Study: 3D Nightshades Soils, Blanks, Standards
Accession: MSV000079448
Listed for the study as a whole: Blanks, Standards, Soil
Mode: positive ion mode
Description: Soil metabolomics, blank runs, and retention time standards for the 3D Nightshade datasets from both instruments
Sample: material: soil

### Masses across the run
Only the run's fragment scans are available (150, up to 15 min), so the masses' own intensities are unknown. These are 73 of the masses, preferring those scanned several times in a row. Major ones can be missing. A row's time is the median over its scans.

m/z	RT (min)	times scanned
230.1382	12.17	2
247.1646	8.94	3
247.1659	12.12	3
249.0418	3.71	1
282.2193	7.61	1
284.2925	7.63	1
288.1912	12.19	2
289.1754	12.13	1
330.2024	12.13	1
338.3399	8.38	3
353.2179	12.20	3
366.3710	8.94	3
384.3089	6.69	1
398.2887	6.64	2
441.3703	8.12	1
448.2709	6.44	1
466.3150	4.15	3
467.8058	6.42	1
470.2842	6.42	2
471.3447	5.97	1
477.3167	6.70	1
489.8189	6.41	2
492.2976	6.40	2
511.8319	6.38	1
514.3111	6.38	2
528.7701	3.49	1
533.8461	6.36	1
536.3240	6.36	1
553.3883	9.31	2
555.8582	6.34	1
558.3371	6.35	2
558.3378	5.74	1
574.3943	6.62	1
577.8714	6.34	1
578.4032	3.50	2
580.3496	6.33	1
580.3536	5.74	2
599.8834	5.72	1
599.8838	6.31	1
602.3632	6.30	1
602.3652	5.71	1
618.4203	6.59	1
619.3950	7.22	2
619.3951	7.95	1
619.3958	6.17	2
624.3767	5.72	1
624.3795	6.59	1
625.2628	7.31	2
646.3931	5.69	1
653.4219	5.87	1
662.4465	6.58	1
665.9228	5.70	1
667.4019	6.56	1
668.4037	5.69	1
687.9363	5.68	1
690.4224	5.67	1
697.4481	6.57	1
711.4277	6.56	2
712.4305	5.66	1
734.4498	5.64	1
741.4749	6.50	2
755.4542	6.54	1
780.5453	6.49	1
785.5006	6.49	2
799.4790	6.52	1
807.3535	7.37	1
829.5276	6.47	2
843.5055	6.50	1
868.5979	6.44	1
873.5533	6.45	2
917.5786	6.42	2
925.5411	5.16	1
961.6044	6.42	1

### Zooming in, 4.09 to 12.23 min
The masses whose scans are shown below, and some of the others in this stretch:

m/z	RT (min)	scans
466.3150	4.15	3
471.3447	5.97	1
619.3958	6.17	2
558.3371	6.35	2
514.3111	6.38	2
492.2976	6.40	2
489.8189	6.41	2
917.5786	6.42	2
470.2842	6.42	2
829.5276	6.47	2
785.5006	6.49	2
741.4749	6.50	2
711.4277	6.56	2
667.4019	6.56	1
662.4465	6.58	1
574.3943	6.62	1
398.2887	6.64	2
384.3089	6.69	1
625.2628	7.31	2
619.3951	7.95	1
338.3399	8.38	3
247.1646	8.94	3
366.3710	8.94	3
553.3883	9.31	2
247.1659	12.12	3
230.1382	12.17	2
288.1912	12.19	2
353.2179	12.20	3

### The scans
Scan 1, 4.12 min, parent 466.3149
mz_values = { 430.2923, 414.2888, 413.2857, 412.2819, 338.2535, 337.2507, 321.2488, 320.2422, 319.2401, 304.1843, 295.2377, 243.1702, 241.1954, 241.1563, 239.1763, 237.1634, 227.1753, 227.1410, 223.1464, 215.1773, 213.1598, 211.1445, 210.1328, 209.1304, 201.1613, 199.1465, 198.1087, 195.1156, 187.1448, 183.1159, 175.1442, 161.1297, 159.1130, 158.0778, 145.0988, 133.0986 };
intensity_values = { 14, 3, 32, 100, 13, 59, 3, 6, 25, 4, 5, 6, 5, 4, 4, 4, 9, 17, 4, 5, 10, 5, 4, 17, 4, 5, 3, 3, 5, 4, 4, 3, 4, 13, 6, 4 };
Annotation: C26H43NO6, [M+H]+: glycocholic acid or an isomer (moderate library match). CC(CCC(=O)NCC(=O)O)C1CCC2C3C(O)CC4CC(O)CCC4(C)C3CC(O)C12C.
Fragment ions:
430.2923 = C26H40NO4+ (2 H2O lost)
412.2819 = C26H38NO3+ (3 H2O lost)
337.2507 = C24H33O+
319.2401 = C24H31+
241.1954 = C18H25+
241.1563 = C17H21O+
239.1763 = C18H23+
227.1410 = C16H19O+
223.1464 = C17H19+
215.1773 = C16H23+
209.1304 = C16H17+
201.1613 = C15H21+
199.1465 = C15H19+
183.1159 = C14H15+

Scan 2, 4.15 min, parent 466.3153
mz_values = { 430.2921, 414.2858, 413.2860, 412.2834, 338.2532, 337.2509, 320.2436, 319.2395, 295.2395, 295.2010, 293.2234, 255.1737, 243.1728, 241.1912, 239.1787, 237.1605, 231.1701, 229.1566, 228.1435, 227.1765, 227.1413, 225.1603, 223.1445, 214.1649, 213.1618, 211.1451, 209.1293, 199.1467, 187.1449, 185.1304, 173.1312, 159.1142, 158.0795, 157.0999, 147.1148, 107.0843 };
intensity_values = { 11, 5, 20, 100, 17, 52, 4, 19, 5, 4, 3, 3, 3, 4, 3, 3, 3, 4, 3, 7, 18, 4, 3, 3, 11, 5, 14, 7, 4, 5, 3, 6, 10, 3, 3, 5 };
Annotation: Formula C26H43NO6, ion [M+H]+. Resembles glycocholic acid (CC(CCC(=O)NCC(=O)O)C1CCC2C3C(O)CC4CC(O)CCC4(C)C3CC(O)C12C) but not peak for peak; possibly an isomer. Class: Lipids and lipid-like molecules > Steroids and steroid derivatives.
Fragment ions:
430.2921 = C26H40NO4+ (2 H2O lost)
412.2834 = C26H38NO3+ (3 H2O lost)
337.2509 = C24H33O+
319.2395 = C24H31+
255.1737 = C18H23O+
243.1728 = C17H23O+
239.1787 = C18H23+
229.1566 = C16H21O+
227.1765 = C17H23+
227.1413 = C16H19O+
213.1618 = C16H21+
199.1467 = C15H19+
185.1304 = C14H17+
173.1312 = C13H17+
158.0795 = C7H12NO3+
157.0999 = C12H13+

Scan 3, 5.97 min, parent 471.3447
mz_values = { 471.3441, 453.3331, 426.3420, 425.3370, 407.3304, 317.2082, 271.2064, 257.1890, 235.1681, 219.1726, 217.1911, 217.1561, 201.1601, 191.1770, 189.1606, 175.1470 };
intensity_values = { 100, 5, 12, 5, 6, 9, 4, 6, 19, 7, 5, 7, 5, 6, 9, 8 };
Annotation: Likely enoxolone, CC1(C(=O)O)CCC2(C)CCC3(C)C(=CC(=O)C4C5(C)CCC(O)C(C)(C)C5CCC43C)C2C1 (C30H46O4, [M+H]+). (p = 0.82). Class: Prenol lipids.
Possible structures for C30H46O4 [M+H]+ (probability):
enoxolone, CC1(C(=O)O)CCC2(C)CCC3(C)C(=CC(=O)C4C5(C)CCC(O)C(C)(C)C5CCC43C)C2C1 0.82
Obtusilin, CC1CCC2(C(=O)O)CCC3(C)C(=CC(=O)C4C5(C)CCC(O)C(C)(C)C5CCC43C)C2C1C 0.04
CC1(C)CCC2(C(=O)O)CCC3(C)C(=CC(=O)C4C5(C)CCC(O)C(C)(C)C5CCC43C)C2C1 0.03
not listed 0.11
Fragment ions:
471.3441 = C30H47O4+ precursor
453.3331 = C30H45O3+ (H2O lost)
425.3370 = C29H45O2+ (CH2O2 lost)
407.3304 = C29H43O+ (CH2O2 + H2O lost)
317.2082 = C20H29O3+
271.2064 = C19H27O+
257.1890 = C18H25O+
235.1681 = C15H23O2+
219.1726 = C15H23O+
217.1561 = C15H21O+
191.1770 = C14H23+
175.1470 = C13H19+

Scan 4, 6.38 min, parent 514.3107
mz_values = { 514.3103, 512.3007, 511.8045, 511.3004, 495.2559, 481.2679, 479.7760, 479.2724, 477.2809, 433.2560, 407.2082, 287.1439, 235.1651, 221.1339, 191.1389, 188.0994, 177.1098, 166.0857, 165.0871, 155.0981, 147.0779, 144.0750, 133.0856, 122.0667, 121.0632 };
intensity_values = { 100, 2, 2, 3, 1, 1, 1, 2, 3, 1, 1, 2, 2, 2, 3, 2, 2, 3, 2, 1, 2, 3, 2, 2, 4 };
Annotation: Precursor loses H2O + NH3 to 479.2724. Low-mass fragments fit 144.0750 C5H10N3O2+.

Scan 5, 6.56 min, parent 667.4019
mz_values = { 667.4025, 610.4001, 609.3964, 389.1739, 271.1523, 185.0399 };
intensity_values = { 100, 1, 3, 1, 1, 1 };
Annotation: C34H60NaO11+; most likely C34H60O11 as [M+Na]+. No structure assigned. This ion alone may not settle the call. (p = 0.92).
Fragment ions:
667.4025 = C34H60NaO11+ precursor
389.1739 = C16H30NaO9+

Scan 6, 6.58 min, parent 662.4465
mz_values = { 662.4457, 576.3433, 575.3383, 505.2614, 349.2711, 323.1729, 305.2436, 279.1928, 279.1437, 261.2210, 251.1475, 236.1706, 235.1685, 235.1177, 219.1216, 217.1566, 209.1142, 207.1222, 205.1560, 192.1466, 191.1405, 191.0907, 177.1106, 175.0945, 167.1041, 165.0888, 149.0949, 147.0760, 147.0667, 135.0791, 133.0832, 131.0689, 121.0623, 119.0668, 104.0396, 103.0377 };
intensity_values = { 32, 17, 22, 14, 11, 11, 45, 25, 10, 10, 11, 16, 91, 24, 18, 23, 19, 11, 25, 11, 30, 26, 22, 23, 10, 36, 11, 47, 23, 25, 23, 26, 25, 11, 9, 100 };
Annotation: Comes out with scan 5, and together they fit one molecule, C34H60O11, as [M+Na]+ there and [M+NH4]+ here. So this ion is probably C34H64NO11+.
Possible structures for C34H60O11 [M+NH4]+ (probability):
CCC(C)(C)c1ccc(OCCOCCOCCOCCOCCOCCOCCOCCOCC(=O)O)c(C(C)(C)CC)c1 (in silico) 0.20
not listed 0.80
Fragment ions:
662.4457 = C34H64NO11+ precursor
576.3433 = C28H50NO11+ (C6H14 lost)
575.3383 = C29H51O11+ (C5H13N lost)
505.2614 = C24H41O11+
349.2711 = C22H37O3+
305.2436 = C20H33O2+
279.1928 = C17H27O3+
279.1437 = C12H23O7+
261.2210 = C18H29O+
251.1475 = C11H23O6+
235.1685 = C15H23O2+
235.1177 = C10H19O6+
219.1216 = C10H19O5+
217.1566 = C15H21O+
207.1222 = C9H19O5+
205.1560 = C14H21O+
191.1405 = C13H19O+
191.0907 = C8H15O5+
177.1106 = C8H17O4+
175.0945 = C8H15O4+
165.0888 = C10H13O2+
149.0949 = C10H13O+
147.0667 = C6H11O4+
135.0791 = C9H11O+
131.0689 = C6H11O3+
103.0377 = C4H7O3+

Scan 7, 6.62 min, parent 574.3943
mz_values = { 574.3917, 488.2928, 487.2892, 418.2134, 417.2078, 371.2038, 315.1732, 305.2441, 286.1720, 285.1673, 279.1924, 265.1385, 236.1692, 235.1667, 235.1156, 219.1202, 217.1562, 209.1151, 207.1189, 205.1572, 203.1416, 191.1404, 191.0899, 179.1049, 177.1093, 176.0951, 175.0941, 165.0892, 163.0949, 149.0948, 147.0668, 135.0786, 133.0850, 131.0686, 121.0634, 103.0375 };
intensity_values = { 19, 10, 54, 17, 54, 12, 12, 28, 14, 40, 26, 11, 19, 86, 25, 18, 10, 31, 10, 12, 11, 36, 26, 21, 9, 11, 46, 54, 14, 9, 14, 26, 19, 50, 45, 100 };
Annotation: C30H56NO9+; most likely C30H52O9 as [M+NH4]+. No structure assigned. (p = 0.88). Class: Benzene and substituted derivatives.
Fragment ions:
574.3917 = C30H56NO9+ precursor
487.2892 = C25H43O9+ (C5H13N lost)
417.2078 = C20H33O9+
371.2038 = C19H31O7+
315.1732 = C23H23O+
305.2441 = C20H33O2+
285.1673 = C15H25O5+
279.1924 = C17H27O3+
235.1667 = C15H23O2+
235.1156 = C10H19O6+
219.1202 = C10H19O5+
217.1562 = C15H21O+
209.1151 = C12H17O3+
207.1189 = C16H15+
205.1572 = C14H21O+
203.1416 = C14H19O+
191.0899 = C8H15O5+
179.1049 = C11H15O2+
175.0941 = C8H15O4+
165.0892 = C10H13O2+
163.0949 = C7H15O4+
149.0948 = C10H13O+
135.0786 = C9H11O+
133.0850 = C6H13O3+
131.0686 = C6H11O3+
121.0634 = C8H9O+
103.0375 = C4H7O3+

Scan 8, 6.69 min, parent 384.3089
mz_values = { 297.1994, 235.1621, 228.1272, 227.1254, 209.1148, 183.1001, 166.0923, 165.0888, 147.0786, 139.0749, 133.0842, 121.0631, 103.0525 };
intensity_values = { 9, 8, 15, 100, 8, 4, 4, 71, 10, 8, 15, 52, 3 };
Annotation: C22H42NO4+; most likely C22H38O4 as [M+NH4]+. No structure assigned. (p = 0.95).
Fragment ions:
227.1254 = C12H19O4+
209.1148 = C12H17O3+
183.1001 = C10H15O3+
165.0888 = C10H13O2+
147.0786 = C10H11O+
139.0749 = C8H11O2+
121.0631 = C8H9O+

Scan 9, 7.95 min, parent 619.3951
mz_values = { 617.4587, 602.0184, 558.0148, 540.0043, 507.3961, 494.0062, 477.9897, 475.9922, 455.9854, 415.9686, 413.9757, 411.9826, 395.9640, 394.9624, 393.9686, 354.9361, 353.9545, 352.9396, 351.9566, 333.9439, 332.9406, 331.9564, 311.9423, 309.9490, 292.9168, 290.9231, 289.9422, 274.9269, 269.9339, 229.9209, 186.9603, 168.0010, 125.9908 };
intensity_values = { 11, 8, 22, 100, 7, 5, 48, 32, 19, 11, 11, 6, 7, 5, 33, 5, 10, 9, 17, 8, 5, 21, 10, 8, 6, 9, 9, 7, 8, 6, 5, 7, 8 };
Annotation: Ion formula probably C30H60NaO11+. Some main peaks are unassigned, so the spectrum may be mixed.

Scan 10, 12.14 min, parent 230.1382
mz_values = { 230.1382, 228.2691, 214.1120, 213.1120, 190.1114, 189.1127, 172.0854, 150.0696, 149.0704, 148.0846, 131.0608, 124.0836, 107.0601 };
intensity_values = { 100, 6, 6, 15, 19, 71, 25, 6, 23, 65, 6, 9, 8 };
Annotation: The ion is C12H16N5+. (p = 1.00). Class: Diazines.
Fragment ions:
230.1382 = C12H16N5+ precursor
213.1120 = C12H13N4+ (NH3 lost)
189.1127 = C10H13N4+ (C2H3N lost)
172.0854 = C10H10N3+ (C2H6N2 lost)
131.0608 = C8H7N2+ (C4H9N3 lost)
107.0601 = C6H7N2+

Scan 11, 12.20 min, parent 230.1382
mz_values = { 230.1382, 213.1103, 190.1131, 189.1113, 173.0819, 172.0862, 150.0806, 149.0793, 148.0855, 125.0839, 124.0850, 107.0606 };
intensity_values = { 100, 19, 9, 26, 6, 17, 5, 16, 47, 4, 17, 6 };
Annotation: The ion is C12H16N5+. (p = 1.00).
Fragment ions:
230.1382 = C12H16N5+ precursor
189.1113 = C10H13N4+ (C2H3N lost)
173.0819 = C9H9N4+ (C3H7N lost)
172.0862 = C10H10N3+ (C2H6N2 lost)
148.0855 = C8H10N3+ (C4H6N2 lost)
124.0850 = C6H10N3+
107.0606 = C6H7N2+

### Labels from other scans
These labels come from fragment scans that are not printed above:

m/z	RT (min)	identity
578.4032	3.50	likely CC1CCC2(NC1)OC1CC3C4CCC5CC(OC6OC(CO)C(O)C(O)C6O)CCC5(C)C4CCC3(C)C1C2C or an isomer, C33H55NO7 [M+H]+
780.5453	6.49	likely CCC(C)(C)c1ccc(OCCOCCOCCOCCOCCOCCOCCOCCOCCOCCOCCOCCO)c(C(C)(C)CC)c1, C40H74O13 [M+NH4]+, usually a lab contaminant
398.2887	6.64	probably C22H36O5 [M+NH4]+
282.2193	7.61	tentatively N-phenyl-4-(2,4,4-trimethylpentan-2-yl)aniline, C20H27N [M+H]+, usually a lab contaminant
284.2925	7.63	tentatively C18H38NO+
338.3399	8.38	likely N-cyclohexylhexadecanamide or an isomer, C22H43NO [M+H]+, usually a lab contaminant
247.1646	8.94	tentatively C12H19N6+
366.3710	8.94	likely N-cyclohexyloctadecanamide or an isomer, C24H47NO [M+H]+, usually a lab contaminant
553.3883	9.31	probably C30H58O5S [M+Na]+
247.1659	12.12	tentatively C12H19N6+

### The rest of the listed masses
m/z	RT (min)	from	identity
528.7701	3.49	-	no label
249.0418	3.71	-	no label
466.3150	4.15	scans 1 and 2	tentatively glycocholic acid or an isomer, C26H43NO6 [M+H]+
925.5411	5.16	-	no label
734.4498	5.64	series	likely a PEG-type polymer or detergent, in a series 44.026 Da apart in neutral mass
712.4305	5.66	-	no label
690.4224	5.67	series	likely a PEG-type polymer or detergent, in a series 44.026 Da apart in neutral mass
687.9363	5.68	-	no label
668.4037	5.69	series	likely a PEG-type polymer or detergent, in a series 44.026 Da apart in neutral mass
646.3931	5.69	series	likely a PEG-type polymer or detergent, in a series 44.026 Da apart in neutral mass
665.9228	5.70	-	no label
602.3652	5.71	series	likely a PEG-type polymer or detergent, in a series 44.026 Da apart in neutral mass
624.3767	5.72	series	likely a PEG-type polymer or detergent, in a series 44.026 Da apart in neutral mass
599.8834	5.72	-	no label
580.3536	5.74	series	likely a PEG-type polymer or detergent, in a series 44.026 Da apart in neutral mass
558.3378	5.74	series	likely a PEG-type polymer or detergent, in a series 44.026 Da apart in neutral mass
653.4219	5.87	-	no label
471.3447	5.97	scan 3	likely enoxolone, C30H46O4 [M+H]+
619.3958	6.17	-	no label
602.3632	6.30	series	likely a PEG-type polymer or detergent, in a series 44.026 Da apart in neutral mass
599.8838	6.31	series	likely a PEG-type polymer or detergent, in a series 44.026 Da apart in neutral mass
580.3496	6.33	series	likely a PEG-type polymer or detergent, in a series 44.026 Da apart in neutral mass
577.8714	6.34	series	likely a PEG-type polymer or detergent, in a series 44.026 Da apart in neutral mass
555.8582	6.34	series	likely a PEG-type polymer or detergent, in a series 44.026 Da apart in neutral mass
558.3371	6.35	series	likely a PEG-type polymer or detergent, in a series 44.026 Da apart in neutral mass
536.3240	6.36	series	likely a PEG-type polymer or detergent, in a series 44.026 Da apart in neutral mass
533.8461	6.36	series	likely a PEG-type polymer or detergent, in a series 44.026 Da apart in neutral mass
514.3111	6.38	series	likely a PEG-type polymer or detergent, in a series 44.026 Da apart in neutral mass
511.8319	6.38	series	likely a PEG-type polymer or detergent, in a series 44.026 Da apart in neutral mass
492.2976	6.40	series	likely a PEG-type polymer or detergent, in a series 44.026 Da apart in neutral mass
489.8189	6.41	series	likely a PEG-type polymer or detergent, in a series 44.026 Da apart in neutral mass
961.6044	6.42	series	likely a PEG-type polymer or detergent, in a series 44.026 Da apart in neutral mass
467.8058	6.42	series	likely a PEG-type polymer or detergent, in a series 44.026 Da apart in neutral mass
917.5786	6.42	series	likely a PEG-type polymer or detergent, in a series 44.026 Da apart in neutral mass
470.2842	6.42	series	likely a PEG-type polymer or detergent, in a series 44.026 Da apart in neutral mass
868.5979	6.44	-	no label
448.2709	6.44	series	likely a PEG-type polymer or detergent, in a series 44.026 Da apart in neutral mass
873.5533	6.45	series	likely a PEG-type polymer or detergent, in a series 44.026 Da apart in neutral mass
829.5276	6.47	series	likely a PEG-type polymer or detergent, in a series 44.026 Da apart in neutral mass
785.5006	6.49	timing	probably [M+Na]+ of the molecule that gives 780.5453 (C40H74O13), usually a lab contaminant
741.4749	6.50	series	likely a PEG-type polymer or detergent, in a series 44.026 Da apart in neutral mass
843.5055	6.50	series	likely a PEG-type polymer or detergent, in a series 44.026 Da apart in neutral mass
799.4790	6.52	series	likely a PEG-type polymer or detergent, in a series 44.026 Da apart in neutral mass
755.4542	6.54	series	likely a PEG-type polymer or detergent, in a series 44.026 Da apart in neutral mass
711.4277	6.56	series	likely a PEG-type polymer or detergent, in a series 44.026 Da apart in neutral mass
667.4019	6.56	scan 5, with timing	probably [M+Na]+ of the molecule that gives 662.4465 (C34H60O11)
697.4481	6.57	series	likely a PEG-type polymer or detergent, in a series 44.026 Da apart in neutral mass
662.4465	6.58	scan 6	probably C34H60O11 [M+NH4]+
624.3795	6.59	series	likely a PEG-type polymer or detergent, in a series 44.026 Da apart in neutral mass
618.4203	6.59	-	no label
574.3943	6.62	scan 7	probably C30H52O9 [M+NH4]+
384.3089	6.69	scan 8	probably C22H38O4 [M+NH4]+
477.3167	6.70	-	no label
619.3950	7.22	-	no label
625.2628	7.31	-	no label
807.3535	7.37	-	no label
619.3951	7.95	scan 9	tentatively C30H60NaO11+ (the spectrum may be mixed)
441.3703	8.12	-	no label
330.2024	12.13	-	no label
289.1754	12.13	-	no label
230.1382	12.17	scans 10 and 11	C12H16N5+
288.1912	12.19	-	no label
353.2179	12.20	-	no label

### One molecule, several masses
- At 6.49 min, 2 masses probably come from one molecule, likely CCC(C)(C)c1ccc(OCCOCCOCCOCCOCCOCCOCCOCCOCCOCCOCCOCCO)c(C(C)(C)CC)c1 (C40H74O13), usually a lab contaminant: 780.5453 [M+NH4]+ and 785.5006 [M+Na]+.
- At 6.58 min, 2 masses probably come from one molecule, C34H60O11: 662.4465 [M+NH4]+ and 667.4019 [M+Na]+.